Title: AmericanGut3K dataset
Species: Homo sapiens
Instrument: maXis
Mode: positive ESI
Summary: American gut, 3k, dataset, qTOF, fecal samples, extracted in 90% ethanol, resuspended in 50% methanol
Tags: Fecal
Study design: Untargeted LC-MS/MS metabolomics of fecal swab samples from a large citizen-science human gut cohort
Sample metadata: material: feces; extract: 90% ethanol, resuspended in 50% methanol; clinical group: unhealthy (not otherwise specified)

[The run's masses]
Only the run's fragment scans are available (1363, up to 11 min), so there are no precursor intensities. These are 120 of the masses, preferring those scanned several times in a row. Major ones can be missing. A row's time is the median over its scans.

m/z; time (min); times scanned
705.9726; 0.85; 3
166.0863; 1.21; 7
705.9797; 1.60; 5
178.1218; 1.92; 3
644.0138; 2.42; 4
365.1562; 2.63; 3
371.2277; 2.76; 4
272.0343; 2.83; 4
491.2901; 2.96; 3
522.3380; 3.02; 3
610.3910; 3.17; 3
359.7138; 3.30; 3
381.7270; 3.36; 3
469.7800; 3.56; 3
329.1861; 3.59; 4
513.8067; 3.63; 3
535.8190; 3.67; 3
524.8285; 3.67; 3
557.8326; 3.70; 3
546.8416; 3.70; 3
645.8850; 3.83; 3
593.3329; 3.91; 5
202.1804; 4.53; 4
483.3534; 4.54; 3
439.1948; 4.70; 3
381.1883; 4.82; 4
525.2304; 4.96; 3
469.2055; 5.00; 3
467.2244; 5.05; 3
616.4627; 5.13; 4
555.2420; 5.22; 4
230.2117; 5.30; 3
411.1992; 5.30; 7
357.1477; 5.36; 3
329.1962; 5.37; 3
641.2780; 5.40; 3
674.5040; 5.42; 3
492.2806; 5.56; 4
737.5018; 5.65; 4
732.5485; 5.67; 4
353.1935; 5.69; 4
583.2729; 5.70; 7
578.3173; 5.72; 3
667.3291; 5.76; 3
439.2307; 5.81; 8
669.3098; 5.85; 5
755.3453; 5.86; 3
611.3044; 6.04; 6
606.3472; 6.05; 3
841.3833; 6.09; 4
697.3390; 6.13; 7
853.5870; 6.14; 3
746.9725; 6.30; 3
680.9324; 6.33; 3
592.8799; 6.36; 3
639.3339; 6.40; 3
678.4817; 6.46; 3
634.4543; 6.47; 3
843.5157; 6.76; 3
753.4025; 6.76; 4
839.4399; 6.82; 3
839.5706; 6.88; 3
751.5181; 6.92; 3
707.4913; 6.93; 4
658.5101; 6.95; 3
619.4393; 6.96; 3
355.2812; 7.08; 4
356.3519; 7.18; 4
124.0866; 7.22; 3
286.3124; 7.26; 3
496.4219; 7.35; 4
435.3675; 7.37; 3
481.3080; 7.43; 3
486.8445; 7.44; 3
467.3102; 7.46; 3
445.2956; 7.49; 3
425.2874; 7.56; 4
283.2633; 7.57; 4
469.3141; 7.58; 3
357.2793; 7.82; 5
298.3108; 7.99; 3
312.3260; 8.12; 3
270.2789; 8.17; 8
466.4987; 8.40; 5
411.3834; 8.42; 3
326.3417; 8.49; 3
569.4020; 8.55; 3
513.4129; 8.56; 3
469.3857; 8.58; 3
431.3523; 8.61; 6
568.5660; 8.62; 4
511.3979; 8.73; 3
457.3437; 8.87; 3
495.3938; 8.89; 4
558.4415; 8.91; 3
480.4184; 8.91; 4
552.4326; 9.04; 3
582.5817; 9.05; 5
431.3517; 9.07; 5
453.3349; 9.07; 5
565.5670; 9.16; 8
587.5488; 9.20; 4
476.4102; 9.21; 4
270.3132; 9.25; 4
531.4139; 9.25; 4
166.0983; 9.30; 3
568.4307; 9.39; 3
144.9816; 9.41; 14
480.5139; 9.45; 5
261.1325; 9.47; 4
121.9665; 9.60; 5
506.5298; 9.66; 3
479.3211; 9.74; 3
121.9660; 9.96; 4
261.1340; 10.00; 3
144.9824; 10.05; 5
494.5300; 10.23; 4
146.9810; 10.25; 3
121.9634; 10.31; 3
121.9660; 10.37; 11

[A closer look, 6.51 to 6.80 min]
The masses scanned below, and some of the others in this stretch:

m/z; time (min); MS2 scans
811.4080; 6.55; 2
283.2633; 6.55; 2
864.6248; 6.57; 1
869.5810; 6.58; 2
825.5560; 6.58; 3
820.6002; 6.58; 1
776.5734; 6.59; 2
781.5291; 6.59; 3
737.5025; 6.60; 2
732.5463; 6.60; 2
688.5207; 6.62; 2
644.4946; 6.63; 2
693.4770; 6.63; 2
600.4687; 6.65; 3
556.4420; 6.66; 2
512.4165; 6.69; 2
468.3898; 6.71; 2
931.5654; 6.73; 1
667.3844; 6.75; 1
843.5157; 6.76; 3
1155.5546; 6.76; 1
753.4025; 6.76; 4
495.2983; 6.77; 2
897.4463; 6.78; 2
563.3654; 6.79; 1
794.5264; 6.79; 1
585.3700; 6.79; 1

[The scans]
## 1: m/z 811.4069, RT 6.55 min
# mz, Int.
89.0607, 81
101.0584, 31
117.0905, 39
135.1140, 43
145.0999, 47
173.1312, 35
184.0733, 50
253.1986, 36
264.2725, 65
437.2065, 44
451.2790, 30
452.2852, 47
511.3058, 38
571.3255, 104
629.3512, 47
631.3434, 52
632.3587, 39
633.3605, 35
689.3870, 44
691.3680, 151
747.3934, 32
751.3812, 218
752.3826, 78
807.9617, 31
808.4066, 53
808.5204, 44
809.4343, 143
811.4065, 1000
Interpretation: Precursor loses C2H4O2 to 751.3812, C6H12O6 to 631.3434. Tentative composition C39H64NaO16+. This scan alone may not settle the call.

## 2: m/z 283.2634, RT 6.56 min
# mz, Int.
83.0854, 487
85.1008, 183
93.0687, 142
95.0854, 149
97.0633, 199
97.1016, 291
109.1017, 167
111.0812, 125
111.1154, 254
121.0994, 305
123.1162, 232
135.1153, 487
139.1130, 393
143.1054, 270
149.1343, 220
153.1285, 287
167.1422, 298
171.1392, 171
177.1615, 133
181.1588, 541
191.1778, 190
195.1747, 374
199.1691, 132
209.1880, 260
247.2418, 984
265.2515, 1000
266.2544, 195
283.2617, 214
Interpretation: Peaks explained: 265.2515 C18H33O+, 247.2418 C18H31+. Composition C18H35O2+; not identified further.

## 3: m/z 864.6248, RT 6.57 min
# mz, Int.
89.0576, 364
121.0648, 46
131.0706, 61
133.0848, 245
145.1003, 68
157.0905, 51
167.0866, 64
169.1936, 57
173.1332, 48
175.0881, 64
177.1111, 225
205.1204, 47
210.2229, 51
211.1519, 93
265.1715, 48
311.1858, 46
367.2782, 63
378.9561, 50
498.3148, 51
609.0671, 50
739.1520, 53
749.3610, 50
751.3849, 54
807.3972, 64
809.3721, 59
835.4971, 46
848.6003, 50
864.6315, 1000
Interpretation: Small ions: 173.1332 C13H17+, 145.1003 C11H13+, 131.0706 C6H11O3+, 121.0648 C8H9O+. No confident formula. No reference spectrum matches.

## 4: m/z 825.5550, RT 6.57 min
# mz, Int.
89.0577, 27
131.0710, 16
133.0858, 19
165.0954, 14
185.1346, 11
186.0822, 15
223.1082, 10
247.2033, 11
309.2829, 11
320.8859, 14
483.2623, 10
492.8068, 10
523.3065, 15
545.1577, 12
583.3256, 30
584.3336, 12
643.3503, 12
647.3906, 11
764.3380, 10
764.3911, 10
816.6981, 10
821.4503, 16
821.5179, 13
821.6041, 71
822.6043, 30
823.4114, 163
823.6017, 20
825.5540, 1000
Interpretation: Tentative composition C40H82NaO15+. Another ion of the same compound would help confirm this.

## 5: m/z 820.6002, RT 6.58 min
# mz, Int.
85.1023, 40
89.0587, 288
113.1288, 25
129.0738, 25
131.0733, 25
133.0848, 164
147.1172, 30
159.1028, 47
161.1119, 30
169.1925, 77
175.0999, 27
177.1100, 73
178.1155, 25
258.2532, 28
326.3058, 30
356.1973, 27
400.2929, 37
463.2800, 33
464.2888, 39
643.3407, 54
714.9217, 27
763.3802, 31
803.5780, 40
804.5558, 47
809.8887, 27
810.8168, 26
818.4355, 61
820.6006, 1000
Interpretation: Assigned product ions: 133.0848 C6H13O3+, 89.0587 C4H9O2+. Tentative composition C40H86NO15+.

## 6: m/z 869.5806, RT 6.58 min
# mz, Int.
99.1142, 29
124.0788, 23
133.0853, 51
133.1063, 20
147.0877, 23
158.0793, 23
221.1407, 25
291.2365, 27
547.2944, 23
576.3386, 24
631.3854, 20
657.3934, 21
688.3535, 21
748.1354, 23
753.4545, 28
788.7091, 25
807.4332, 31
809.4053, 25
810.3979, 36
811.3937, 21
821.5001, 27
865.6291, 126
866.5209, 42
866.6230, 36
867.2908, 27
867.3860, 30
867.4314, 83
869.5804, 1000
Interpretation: Tentative composition C42H86NaO16+. Another ion of the same compound would help confirm this.

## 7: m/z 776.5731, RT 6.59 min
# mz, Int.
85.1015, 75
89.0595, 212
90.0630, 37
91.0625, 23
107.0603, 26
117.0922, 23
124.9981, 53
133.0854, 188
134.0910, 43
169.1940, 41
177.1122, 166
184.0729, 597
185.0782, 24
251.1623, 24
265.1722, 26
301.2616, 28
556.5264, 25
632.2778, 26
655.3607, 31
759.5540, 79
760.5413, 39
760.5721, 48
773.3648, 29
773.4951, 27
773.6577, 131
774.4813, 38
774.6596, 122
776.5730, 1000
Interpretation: Small ions: 169.1940 C12H25+, 89.0595 C4H9O2+, 85.1015 C6H13+. Often a marker: 89.0595 (polyethylene glycol unit); isomers are possible. No confident formula. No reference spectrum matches.

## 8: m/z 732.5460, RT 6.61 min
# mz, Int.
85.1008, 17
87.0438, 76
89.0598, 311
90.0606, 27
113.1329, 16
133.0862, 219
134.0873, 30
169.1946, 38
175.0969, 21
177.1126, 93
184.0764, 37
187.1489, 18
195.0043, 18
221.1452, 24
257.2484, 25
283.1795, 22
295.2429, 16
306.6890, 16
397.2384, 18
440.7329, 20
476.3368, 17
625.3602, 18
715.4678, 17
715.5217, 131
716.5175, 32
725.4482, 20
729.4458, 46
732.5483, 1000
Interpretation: Assigned product ions: 715.5217 C36H75O13+, 184.0764 C12H10NO+, 169.1946 C12H25+, 133.0862 C6H13O3+, 89.0598 C4H9O2+, 87.0438 C4H7O2+. Tentatively CCCCCCCCCCCCOCCOCCOCCOCCOCCOCCOCCOCCOCCOCCOCCOCCO or a related isomer (C36H74O13, [M+NH4]+).
Chance of each structure for C36H74O13 [M+NH4]+:
0.42 CCCCCCCCCCCCOCCOCCOCCOCCOCCOCCOCCOCCOCCOCCOCCOCCO
0.58 none of these

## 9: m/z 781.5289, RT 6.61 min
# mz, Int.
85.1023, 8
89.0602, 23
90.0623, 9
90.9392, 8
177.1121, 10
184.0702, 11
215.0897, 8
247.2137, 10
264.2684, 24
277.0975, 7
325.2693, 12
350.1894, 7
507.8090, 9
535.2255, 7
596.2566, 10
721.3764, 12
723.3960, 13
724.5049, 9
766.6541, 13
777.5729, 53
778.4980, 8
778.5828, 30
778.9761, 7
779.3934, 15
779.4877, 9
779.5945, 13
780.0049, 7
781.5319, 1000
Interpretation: Tentative composition C38H78NaO14+. Another ion of the same compound would help confirm this.

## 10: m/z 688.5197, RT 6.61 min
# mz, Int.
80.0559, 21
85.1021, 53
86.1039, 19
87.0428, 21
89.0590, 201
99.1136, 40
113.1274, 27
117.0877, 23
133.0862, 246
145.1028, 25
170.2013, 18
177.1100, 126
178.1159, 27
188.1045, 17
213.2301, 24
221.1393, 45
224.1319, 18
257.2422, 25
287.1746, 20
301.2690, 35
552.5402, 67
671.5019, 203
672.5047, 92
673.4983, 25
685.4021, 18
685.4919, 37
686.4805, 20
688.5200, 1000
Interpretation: Composition C34H74NO12+; not identified further. This scan alone may not settle the call.

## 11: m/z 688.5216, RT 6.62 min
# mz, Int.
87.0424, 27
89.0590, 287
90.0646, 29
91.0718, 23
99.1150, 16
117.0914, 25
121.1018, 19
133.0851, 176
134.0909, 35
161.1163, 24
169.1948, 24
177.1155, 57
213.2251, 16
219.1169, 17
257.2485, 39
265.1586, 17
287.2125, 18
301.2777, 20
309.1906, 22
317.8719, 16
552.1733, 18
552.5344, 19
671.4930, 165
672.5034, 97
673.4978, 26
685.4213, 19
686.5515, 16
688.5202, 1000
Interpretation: Assigned ions: 671.4930 C34H71O12+, 257.2485 C16H33O2+, 133.0851 C6H13O3+, 89.0590 C4H9O2+. Composition C34H74NO12+; not identified further. Likely class: Organooxygen compounds.

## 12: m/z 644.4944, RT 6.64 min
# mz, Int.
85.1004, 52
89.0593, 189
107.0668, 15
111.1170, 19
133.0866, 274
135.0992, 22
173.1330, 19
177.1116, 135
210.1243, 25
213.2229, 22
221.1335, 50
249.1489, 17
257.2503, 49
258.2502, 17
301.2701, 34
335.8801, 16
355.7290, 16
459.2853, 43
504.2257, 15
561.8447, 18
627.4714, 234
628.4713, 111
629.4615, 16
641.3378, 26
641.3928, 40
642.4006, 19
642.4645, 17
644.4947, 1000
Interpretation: Tentatively CCCCCCCCCCCCOCCOCCOCCOCCOCCOCCOCCOCCOCCOCCO or a related isomer (C32H66O11, [M+NH4]+). This scan alone may not settle the call.

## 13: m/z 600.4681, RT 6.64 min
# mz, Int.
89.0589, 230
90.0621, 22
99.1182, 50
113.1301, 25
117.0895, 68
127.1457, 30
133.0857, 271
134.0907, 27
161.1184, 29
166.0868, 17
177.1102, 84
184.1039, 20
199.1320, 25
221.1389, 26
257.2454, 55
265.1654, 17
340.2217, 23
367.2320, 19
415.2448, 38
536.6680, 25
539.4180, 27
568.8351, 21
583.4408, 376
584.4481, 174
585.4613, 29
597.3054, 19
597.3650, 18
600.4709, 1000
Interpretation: Precursor loses NH3 to 583.4408. Tentatively Polidocanol, CCCCCCCCCCCCOCCOCCOCCOCCOCCOCCOCCOCCOCCO or a related isomer (C30H62O10, [M+NH4]+). This scan alone may not settle the call.

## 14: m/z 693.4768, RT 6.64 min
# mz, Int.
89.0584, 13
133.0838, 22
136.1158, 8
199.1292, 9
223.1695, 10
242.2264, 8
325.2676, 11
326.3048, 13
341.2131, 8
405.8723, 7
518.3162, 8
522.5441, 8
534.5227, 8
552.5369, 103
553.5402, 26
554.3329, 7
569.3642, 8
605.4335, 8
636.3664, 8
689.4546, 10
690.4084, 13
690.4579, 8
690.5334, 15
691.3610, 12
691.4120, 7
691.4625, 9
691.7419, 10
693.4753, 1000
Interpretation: Tentative composition C34H70NaO12+. Another ion of the same compound would help confirm this.

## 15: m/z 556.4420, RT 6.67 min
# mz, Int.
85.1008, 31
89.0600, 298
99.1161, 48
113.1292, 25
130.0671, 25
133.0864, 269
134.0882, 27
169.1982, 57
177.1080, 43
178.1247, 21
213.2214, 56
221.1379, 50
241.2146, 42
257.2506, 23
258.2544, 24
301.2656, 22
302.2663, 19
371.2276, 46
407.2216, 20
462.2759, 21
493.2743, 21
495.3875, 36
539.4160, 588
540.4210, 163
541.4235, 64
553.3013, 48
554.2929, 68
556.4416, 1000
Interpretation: Precursor loses NH3 to 539.4160. Assigned product ions: 539.4160 C28H59O9+, 213.2214 C14H29O+, 133.0864 C6H13O3+, 89.0600 C4H9O2+. Tentatively Octaethylene glycol monododecyl ether, CCCCCCCCCCCCOCCOCCOCCOCCOCCOCCOCCOCCO or a related isomer (C28H58O9, [M+NH4]+).

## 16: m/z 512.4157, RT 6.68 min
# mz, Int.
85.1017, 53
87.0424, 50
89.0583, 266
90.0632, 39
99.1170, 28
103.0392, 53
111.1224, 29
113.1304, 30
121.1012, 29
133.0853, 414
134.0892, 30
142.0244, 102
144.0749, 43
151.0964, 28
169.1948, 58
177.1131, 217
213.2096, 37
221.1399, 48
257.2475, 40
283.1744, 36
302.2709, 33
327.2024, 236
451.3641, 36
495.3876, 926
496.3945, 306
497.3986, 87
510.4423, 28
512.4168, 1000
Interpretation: Precursor loses NH3 to 495.3876. Fragments: 495.3876 C26H55O8+, 133.0853 C6H13O3+. Tentatively Dodecylheptaglycol, CCCCCCCCCCCCOCCOCCOCCOCCOCCOCCOCCO or a related isomer (C26H54O8, [M+NH4]+). Likely class: Organooxygen compounds.

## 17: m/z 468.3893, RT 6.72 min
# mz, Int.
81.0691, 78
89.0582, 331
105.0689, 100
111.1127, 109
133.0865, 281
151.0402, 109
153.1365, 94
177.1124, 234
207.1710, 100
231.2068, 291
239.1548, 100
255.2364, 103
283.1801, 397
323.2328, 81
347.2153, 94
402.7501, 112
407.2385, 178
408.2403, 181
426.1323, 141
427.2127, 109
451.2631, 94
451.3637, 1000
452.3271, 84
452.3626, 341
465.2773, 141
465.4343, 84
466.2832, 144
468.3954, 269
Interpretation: Precursor loses NH3 to 451.3637. Peaks explained: 451.3637 C24H51O7+, 105.0689 C8H9+, 81.0691 C6H9+. Tentative composition C24H54NO7+.

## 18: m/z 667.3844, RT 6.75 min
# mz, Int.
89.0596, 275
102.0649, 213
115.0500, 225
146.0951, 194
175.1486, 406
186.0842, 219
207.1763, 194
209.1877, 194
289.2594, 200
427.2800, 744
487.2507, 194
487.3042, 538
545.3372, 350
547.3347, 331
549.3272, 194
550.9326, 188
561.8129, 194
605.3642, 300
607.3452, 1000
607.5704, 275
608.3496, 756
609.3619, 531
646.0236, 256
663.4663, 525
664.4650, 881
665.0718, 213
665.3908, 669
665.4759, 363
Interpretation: Small ions: 102.0649 C3H8N3O+, 89.0596 C4H9O2+. Often a marker: 89.0596 (polyethylene glycol unit); isomers are possible. No confident formula. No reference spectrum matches.

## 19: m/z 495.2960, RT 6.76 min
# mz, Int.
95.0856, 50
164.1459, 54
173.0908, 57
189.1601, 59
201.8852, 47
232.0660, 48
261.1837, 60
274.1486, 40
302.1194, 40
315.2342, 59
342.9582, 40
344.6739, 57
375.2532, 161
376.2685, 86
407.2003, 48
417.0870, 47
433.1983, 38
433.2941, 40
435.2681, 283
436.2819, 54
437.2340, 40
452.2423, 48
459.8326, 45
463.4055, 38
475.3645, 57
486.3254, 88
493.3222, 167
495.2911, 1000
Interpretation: Precursor loses C6H12O6 to 315.2342. Tentative composition C27H43O8+. This scan alone may not settle the call.

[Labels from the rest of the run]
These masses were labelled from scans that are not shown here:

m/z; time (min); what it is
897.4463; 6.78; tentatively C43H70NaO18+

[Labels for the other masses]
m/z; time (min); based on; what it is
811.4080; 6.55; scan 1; tentatively C39H64NaO16+
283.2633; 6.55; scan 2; C18H35O2+
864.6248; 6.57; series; likely an ethoxylated polymer, one of a series with steps of C2H4O
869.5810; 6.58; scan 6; tentatively C42H86NaO16+, in a PEG-type series, so probably a contaminant
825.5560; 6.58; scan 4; tentatively C40H82NaO15+, in a PEG-type series, so probably a contaminant
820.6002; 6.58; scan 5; tentatively C40H86NO15+, in a PEG-type series, so probably a contaminant
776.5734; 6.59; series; likely an ethoxylated polymer, one of a series with steps of C2H4O
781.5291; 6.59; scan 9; tentatively C38H78NaO14+, in a PEG-type series, so probably a contaminant
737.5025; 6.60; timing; probably [M+Na]+ of the molecule that gives 732.5463 (C36H74O13), usually a lab contaminant
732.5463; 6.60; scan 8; tentatively CCCCCCCCCCCCOCCOCCOCCOCCOCCOCCOCCOCCOCCOCCOCCOCCO or an isomer, C36H74O13 [M+NH4]+, usually a lab contaminant
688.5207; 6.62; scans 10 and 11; probably C34H74NO12+, in a PEG-type series, so probably a contaminant
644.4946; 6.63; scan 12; tentatively CCCCCCCCCCCCOCCOCCOCCOCCOCCOCCOCCOCCOCCOCCO or an isomer, C32H66O11 [M+NH4]+, usually a lab contaminant
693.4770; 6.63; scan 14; tentatively C34H70NaO12+, in a PEG-type series, so probably a contaminant
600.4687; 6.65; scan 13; tentatively Polidocanol or an isomer, C30H62O10 [M+NH4]+, usually a lab contaminant
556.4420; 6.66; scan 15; tentatively Octaethylene glycol monododecyl ether or an isomer, C28H58O9 [M+NH4]+, usually a lab contaminant
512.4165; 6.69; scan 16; tentatively Dodecylheptaglycol or an isomer, C26H54O8 [M+NH4]+, usually a lab contaminant
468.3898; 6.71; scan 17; tentatively C24H54NO7+, in a PEG-type series, so probably a contaminant
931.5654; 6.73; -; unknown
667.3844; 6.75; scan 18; unknown
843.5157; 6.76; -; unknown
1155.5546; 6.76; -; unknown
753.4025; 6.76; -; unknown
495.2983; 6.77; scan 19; tentatively C27H43O8+
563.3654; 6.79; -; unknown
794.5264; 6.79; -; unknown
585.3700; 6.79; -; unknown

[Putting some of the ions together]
- At 6.60 min, 2 masses probably come from one molecule, tentatively CCCCCCCCCCCCOCCOCCOCCOCCOCCOCCOCCOCCOCCOCCOCCOCCO or an isomer (C36H74O13), usually a lab contaminant: 732.5463 [M+NH4]+ and 737.5025 [M+Na]+.